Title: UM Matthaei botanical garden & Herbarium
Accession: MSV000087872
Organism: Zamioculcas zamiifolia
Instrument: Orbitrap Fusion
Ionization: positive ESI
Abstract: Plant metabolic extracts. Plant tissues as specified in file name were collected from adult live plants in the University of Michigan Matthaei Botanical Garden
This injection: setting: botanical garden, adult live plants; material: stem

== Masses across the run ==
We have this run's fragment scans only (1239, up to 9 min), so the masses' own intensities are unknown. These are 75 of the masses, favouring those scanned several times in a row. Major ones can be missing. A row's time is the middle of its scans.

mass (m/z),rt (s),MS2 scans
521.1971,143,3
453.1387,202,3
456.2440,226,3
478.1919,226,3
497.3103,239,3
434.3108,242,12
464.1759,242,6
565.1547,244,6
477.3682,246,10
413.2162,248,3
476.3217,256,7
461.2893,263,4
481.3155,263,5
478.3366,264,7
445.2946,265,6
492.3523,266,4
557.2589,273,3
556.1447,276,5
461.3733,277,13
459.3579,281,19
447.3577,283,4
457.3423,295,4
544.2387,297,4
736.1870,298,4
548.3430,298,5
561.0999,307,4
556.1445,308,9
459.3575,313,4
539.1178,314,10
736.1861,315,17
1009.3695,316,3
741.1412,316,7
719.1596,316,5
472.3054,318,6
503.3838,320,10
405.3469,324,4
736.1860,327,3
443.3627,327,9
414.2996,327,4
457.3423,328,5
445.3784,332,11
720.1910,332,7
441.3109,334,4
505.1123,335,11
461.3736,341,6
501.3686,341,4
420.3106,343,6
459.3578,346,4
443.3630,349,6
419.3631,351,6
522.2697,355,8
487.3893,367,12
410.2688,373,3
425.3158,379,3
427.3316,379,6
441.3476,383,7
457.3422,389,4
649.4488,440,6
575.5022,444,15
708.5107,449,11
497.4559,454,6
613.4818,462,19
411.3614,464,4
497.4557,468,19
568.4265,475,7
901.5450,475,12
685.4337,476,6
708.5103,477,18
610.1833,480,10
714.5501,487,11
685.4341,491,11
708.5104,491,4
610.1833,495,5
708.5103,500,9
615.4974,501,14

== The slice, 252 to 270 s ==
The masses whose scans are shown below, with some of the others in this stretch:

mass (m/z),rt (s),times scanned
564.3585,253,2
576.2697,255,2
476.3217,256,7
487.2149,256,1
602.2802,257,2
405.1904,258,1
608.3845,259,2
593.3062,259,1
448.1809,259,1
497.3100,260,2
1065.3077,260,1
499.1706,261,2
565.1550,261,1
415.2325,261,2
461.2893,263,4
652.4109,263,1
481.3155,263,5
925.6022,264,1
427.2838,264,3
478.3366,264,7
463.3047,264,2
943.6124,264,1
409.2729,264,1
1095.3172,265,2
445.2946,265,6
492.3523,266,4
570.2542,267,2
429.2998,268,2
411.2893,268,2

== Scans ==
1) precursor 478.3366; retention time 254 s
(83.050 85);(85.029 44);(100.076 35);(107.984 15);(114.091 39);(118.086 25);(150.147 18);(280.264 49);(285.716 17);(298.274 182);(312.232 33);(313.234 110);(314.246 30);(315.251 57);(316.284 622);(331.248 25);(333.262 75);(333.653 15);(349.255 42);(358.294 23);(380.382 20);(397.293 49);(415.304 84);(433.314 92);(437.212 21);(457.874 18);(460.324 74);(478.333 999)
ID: Neutral losses: C6H10O5 to 316.284, C6H12O6 to 298.274. Formula candidates: C24H48NO8+, score 0.82. Under C24H48NO8+: assigned product ions: 331.248 C18H35O5+, 316.284 C18H38NO3+, 298.274 C18H36NO2+, 280.264 C18H34NO+, 118.086 C5H12NO2+, 114.091 C6H12NO+, 100.076 C5H10NO+, 85.029 C4H5O2+, 83.050 C5H7O+.

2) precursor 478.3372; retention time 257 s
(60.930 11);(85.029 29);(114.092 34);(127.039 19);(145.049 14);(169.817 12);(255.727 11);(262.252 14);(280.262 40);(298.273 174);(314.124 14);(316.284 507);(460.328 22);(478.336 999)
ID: C24H48NO8+; most likely C24H47NO8 as [M+H]+. No structure assigned. Confidence 0.97.
Assigned peaks:
  478.336 precursor
  460.328 C24H46NO7+ (H2O lost)
  316.284 C18H38NO3+
  298.273 C18H36NO2+
  114.092 C6H12NO+
  85.029 C4H5O2+

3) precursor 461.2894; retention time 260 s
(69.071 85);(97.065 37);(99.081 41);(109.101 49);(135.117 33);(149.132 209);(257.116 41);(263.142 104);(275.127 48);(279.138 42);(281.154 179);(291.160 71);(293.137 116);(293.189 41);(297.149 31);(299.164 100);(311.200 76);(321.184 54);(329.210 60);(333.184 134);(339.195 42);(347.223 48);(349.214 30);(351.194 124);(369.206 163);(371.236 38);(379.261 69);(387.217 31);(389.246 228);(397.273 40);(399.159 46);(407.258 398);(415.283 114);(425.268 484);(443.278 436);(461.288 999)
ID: The ion is C27H41O6+. Confidence 0.99.
Assigned peaks:
  461.288 precursor
  443.278 C27H39O5+ (H2O lost)
  425.268 C27H37O4+ (2 H2O lost)
  415.283 C26H39O4+ (CH2O2 lost)
  407.258 C27H35O3+ (3 H2O lost)
  397.273 C26H37O3+ (CH2O2 + H2O lost)
  387.217 C23H31O5+ (C4H10O lost)
  371.236 C27H31O+
  329.210 C21H29O3+
  311.200 C21H27O2+
  299.164 C19H23O3+
  293.137 C16H21O5+
  291.160 C17H23O4+
  275.127 C16H19O4+
  257.116 C16H17O3+
  149.132 C11H17+
  135.117 C10H15+
  109.101 C8H13+
  99.081 C6H11O+
  97.065 C6H9O+
  69.071 C5H9+

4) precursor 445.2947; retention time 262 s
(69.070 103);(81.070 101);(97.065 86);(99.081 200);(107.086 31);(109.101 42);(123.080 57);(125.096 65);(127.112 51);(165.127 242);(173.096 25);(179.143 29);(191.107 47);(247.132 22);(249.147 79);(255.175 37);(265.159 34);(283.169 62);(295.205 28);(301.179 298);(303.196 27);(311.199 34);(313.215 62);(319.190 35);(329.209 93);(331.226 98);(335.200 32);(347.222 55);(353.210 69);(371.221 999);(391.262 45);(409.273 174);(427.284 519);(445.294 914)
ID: The ion is C27H41O5+. Confidence 1.00.
Assigned peaks:
  445.294 precursor
  427.284 C27H39O4+ (H2O lost)
  409.273 C27H37O3+ (2 H2O lost)
  391.262 C27H35O2+ (3 H2O lost)
  371.221 C23H31O4+ (C4H10O lost)
  347.222 C21H31O4+ (C6H10O lost)
  331.226 C21H31O3+
  313.215 C21H29O2+
  301.179 C19H25O3+
  283.169 C19H23O2+
  249.147 C15H21O3+
  191.107 C12H15O2+
  165.127 C11H17O+
  127.112 C8H15O+
  125.096 C8H13O+
  123.080 C8H11O+
  109.101 C8H13+
  99.081 C6H11O+
  97.065 C6H9O+
  81.070 C6H9+
  69.070 C5H9+

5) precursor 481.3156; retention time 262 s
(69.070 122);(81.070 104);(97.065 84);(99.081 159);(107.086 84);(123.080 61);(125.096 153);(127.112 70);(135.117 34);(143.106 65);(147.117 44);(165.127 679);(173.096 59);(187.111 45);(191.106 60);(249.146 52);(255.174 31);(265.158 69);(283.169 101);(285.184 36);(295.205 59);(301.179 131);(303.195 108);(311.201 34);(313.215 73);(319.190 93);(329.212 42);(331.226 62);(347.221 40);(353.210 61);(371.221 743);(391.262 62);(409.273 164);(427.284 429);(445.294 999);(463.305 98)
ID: Putatively Ecdysterone (C27H44O7, [M+H]+): CC(C)(O)CCC(O)C(C)(O)C1CCC2(O)C3=CC(=O)C4CC(O)C(O)CC4(C)C3CCC12C The isomer CC(C)(O)CCC(O)C(C)(O)C1CCC2(O)C3=C(CCC12C)C1(C)CC(O)C(O)CC1C(=O)C3 fits about as well.
Assigned peaks:
  463.305 C27H43O6+ (H2O lost)
  445.294 C27H41O5+ (2 H2O lost)
  427.284 C27H39O4+ (3 H2O lost)
  409.273 C27H37O3+
  391.262 C27H35O2+
  347.221 C21H31O4+
  331.226 C21H31O3+
  319.190 C19H27O4+
  303.195 C19H27O3+
  187.111 C13H15O+
  173.096 C12H13O+
  165.127 C11H17O+
  147.117 C11H15+
  143.106 C8H15O2+
  127.112 C8H15O+
  125.096 C8H13O+
  123.080 C8H11O+
  107.086 C8H11+
  99.081 C6H11O+
  97.065 C6H9O+
  81.070 C6H9+
  69.070 C5H9+

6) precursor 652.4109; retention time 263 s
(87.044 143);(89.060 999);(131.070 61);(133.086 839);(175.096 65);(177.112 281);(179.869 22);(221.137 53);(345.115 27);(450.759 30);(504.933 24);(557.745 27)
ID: [M+NH4]+ of C28H58O15. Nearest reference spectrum HO-PEG14-OH, O(CCOCCOCCOCCOCCOCCO)CCOCCOCCOCCOCCOCCOCCOCCO; the fit is partial, so an isomer is as likely.
Assigned peaks:
  221.137 C10H21O5+
  177.112 C8H17O4+
  175.096 C8H15O4+
  133.086 C6H13O3+
  131.070 C6H11O3+
  89.060 C4H9O2+
  87.044 C4H7O2+

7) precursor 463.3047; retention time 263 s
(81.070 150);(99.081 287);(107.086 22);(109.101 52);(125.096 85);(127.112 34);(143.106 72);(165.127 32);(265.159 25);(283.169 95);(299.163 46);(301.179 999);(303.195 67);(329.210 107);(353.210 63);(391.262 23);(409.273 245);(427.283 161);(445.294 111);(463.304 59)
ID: Appears at about the same time as scan 5, and together they fit one molecule, C27H44O7, as [M+H]+ there and [M+H-H2O]+ here. That would make the ion C27H43O6+.
Assigned peaks:
  463.304 precursor
  445.294 C27H41O5+ (H2O lost)
  427.283 C27H39O4+ (2 H2O lost)
  409.273 C27H37O3+ (3 H2O lost)
  329.210 C21H29O3+
  303.195 C19H27O3+
  301.179 C19H25O3+
  143.106 C8H15O2+
  125.096 C8H13O+
  109.101 C8H13+
  99.081 C6H11O+
  81.070 C6H9+

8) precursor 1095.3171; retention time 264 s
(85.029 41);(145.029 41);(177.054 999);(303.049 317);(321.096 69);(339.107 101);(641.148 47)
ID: C49H59O28+; most likely C49H58O28 as [M+H]+. No structure assigned. Confidence 0.96.
Assigned peaks:
  641.148 C31H29O15+
  339.107 C16H19O8+
  321.096 C16H17O7+
  303.049 C15H11O7+
  177.054 C10H9O3+
  145.029 C9H5O2+
  85.029 C4H5O2+

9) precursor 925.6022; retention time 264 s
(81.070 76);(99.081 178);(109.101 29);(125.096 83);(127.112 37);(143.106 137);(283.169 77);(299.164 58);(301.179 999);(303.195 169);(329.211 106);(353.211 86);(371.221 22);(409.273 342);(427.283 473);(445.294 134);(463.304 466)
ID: The ion is C54H85O12+. Confidence 0.98. Class: Steroids and steroid derivatives.
Ranked candidates for C27H42O6 [2M+H]+:
  19% CC(C)(O)CCC(O)C(C)(O)C1CCC2C3=CC(=O)C4CC(O)C(O)CC4(C)C3=CCC21C
  9% shidasterone, CC1(C)CCC(C(C)(O)C2CCC3(O)C4=CC(=O)C5CC(O)C(O)CC5(C)C4CCC23C)O1
  7% CC(C)(O)CCC(O)C(C)(O)C1CCC2(O)C3=CC(=O)C4CC=C(O)CC4(C)C3CCC12C
  65% other
Assigned peaks:
  463.304 C27H43O6+
  445.294 C27H41O5+
  427.283 C27H39O4+
  409.273 C27H37O3+
  353.211 C23H29O3+
  329.211 C21H29O3+
  303.195 C19H27O3+
  301.179 C19H25O3+
  299.164 C19H23O3+
  283.169 C19H23O2+
  143.106 C8H15O2+
  125.096 C8H13O+
  99.081 C6H11O+
  81.070 C6H9+

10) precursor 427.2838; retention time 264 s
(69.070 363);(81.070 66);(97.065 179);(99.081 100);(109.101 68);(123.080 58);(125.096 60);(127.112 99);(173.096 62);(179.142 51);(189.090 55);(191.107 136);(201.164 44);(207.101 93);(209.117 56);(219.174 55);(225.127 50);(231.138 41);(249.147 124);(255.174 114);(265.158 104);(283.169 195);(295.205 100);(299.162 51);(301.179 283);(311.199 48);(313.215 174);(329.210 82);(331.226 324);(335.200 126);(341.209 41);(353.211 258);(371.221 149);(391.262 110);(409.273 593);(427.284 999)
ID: The ion is C27H39O4+. Possibly formed in the source. Confidence 0.99.
Assigned peaks:
  427.284 precursor
  409.273 C27H37O3+ (H2O lost)
  391.262 C27H35O2+ (2 H2O lost)
  371.221 C23H31O4+ (C4H8 lost)
  353.211 C23H29O3+ (C4H10O lost)
  331.226 C21H31O3+ (C6H8O lost)
  329.210 C21H29O3+ (C6H10O lost)
  313.215 C21H29O2+
  311.199 C21H27O2+
  301.179 C19H25O3+
  295.205 C21H27O+
  283.169 C19H23O2+
  265.158 C19H21O+
  255.174 C18H23O+
  231.138 C15H19O2+
  225.127 C16H17O+
  219.174 C15H23O+
  209.117 C12H17O3+
  207.101 C12H15O3+
  201.164 C15H21+
  191.107 C12H15O2+
  189.090 C12H13O2+
  179.142 C12H19O+
  173.096 C12H13O+
  127.112 C8H15O+
  125.096 C8H13O+
  123.080 C8H11O+
  109.101 C8H13+
  99.081 C6H11O+
  97.065 C6H9O+
  81.070 C6H9+
  69.070 C5H9+

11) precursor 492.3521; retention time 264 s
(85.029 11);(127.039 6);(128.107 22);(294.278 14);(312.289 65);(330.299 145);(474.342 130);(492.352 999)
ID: C25H50NO8+; most likely C25H49NO8 as [M+H]+. No structure assigned. Confidence 0.87.
Assigned peaks:
  492.352 precursor
  474.342 C25H48NO7+ (H2O lost)
  330.299 C19H40NO3+
  312.289 C19H38NO2+
  294.278 C19H36NO+
  128.107 C7H14NO+
  127.039 C6H7O3+
  85.029 C4H5O2+

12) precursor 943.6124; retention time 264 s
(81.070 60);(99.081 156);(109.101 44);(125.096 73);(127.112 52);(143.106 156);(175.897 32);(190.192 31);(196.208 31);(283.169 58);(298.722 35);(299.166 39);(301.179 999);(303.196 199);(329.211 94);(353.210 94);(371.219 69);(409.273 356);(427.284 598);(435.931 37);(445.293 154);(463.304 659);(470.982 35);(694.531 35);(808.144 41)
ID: Tentative composition C54H87O13+. This ion alone may not settle the call. Confidence 0.79.
Assigned peaks:
  463.304 C27H43O6+
  427.284 C27H39O4+
  409.273 C27H37O3+
  353.210 C23H29O3+
  329.211 C21H29O3+
  303.196 C19H27O3+
  301.179 C19H25O3+
  283.169 C19H23O2+
  143.106 C8H15O2+
  127.112 C8H15O+
  125.096 C8H13O+
  109.101 C8H13+
  99.081 C6H11O+
  81.070 C6H9+

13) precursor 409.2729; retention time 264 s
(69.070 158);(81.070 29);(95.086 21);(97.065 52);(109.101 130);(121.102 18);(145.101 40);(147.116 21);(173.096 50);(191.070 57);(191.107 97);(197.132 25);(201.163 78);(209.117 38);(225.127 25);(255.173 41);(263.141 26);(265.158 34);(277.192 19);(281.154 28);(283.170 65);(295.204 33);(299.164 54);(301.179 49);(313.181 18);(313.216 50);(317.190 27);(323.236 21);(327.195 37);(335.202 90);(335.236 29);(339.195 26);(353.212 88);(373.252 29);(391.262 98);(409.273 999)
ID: The ion is C27H37O3+. Confidence 0.99.
Assigned peaks:
  409.273 precursor
  391.262 C27H35O2+ (H2O lost)
  373.252 C27H33O+ (2 H2O lost)
  353.212 C23H29O3+ (C4H8 lost)
  339.195 C22H27O3+ (C5H10 lost)
  327.195 C21H27O3+ (C6H10 lost)
  313.216 C21H29O2+ (C6H8O lost)
  301.179 C19H25O3+
  299.164 C19H23O3+
  283.170 C19H23O2+
  281.154 C19H21O2+
  265.158 C19H21O+
  255.173 C18H23O+
  225.127 C16H17O+
  209.117 C12H17O3+
  201.163 C15H21+
  197.132 C15H17+
  191.107 C12H15O2+
  191.070 C11H11O3+
  173.096 C12H13O+
  145.101 C11H13+
  121.102 C9H13+
  109.101 C8H13+
  97.065 C6H9O+
  95.086 C7H11+
  81.070 C6H9+
  69.070 C5H9+

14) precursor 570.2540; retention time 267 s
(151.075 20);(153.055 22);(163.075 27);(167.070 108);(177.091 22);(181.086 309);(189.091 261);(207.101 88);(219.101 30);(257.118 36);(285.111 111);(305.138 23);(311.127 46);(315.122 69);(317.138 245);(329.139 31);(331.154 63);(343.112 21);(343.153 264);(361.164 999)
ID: [M+NH4]+ of C27H36O12; a weak lead is COc1cc(C2Oc3c(OC)cc(CCCO)cc3C2COC2OC(CO)C(O)C(O)C2O)cc(OC)c1O or something close to it. Confidence 0.52. Class: 2-arylbenzofuran flavonoids.
Assigned peaks:
  361.164 C20H25O6+
  343.153 C20H23O5+
  331.154 C19H23O5+
  317.138 C18H21O5+
  315.122 C18H19O5+
  311.127 C19H19O4+
  285.111 C17H17O4+
  207.101 C12H15O3+
  189.091 C12H13O2+
  181.086 C10H13O3+
  167.070 C9H11O3+

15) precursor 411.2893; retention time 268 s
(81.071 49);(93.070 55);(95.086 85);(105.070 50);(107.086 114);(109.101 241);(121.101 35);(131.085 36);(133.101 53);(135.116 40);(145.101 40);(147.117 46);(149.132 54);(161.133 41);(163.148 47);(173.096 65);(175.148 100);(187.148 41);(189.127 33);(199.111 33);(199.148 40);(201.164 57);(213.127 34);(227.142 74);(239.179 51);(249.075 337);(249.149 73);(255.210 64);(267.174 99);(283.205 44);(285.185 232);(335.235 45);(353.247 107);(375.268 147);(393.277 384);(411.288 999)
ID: The ion is C27H39O3+. A better scan would help confirm this. Confidence 0.94.
Assigned peaks:
  411.288 precursor
  393.277 C27H37O2+ (H2O lost)
  375.268 C27H35O+ (2 H2O lost)
  353.247 C24H33O2+ (C3H6O lost)
  285.185 C19H25O2+
  283.205 C20H27O+
  267.174 C19H23O+
  255.210 C19H27+
  249.149 C15H21O3+
  239.179 C18H23+
  227.142 C16H19O+
  213.127 C15H17O+
  201.164 C15H21+
  199.148 C15H19+
  199.111 C14H15O+
  189.127 C13H17O+
  187.148 C14H19+
  175.148 C13H19+
  173.096 C12H13O+
  163.148 C12H19+
  161.133 C12H17+
  149.132 C11H17+
  147.117 C11H15+
  145.101 C11H13+
  135.116 C10H15+
  133.101 C10H13+
  131.085 C10H11+
  121.101 C9H13+
  109.101 C8H13+
  107.086 C8H11+
  105.070 C8H9+
  95.086 C7H11+
  93.070 C7H9+
  81.071 C6H9+

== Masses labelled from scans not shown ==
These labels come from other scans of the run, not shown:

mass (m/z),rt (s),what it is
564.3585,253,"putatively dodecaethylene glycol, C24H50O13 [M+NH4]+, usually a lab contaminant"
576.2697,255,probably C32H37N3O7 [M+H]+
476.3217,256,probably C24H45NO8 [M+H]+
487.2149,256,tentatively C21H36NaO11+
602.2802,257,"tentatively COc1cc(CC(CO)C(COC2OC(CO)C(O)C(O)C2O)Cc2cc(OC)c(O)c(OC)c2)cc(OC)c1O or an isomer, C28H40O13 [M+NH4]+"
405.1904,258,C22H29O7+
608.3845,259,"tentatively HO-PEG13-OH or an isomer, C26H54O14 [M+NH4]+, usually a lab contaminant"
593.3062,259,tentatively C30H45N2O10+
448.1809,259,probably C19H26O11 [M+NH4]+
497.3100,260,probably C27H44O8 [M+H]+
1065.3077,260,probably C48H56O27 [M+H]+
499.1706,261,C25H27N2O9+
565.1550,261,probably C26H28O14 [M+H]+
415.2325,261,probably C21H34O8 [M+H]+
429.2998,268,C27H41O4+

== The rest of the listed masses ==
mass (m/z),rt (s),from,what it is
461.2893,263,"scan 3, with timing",probably [M+H-2H2O]+ of the molecule that gives 497.3100 (C27H44O8)
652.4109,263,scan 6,"tentatively HO-PEG14-OH or an isomer, C28H58O15 [M+NH4]+, usually a lab contaminant"
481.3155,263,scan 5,"putatively Ecdysterone or an isomer, C27H44O7 [M+H]+"
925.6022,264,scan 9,C54H85O12+
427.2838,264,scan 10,C27H39O4+
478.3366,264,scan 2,probably C24H47NO8 [M+H]+
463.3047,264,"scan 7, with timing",probably [M+H-H2O]+ of the molecule that gives 481.3155 (putatively Ecdysterone or an isomer)
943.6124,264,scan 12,tentatively C54H87O13+
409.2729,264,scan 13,C27H37O3+
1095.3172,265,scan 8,probably C49H58O28 [M+H]+
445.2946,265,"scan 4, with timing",probably [M+H-2H2O]+ of the molecule that gives 481.3155 (putatively Ecdysterone or an isomer)
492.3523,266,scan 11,probably C25H49NO8 [M+H]+
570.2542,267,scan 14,"tentatively COc1cc(C2Oc3c(OC)cc(CCCO)cc3C2COC2OC(CO)C(O)C(O)C2O)cc(OC)c1O or an isomer, C27H36O12 [M+NH4]+"
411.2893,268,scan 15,probably C27H39O3+

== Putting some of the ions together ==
- At 260 s, 2 masses probably come from one molecule, C27H44O8: 497.3100 [M+H]+ and 461.2893 [M+H-2H2O]+.
- At 263 s, 3 masses probably come from one molecule, putatively Ecdysterone or an isomer (C27H44O7): 481.3155 [M+H]+, 463.3047 [M+H-H2O]+ and 445.2946 [M+H-2H2O]+.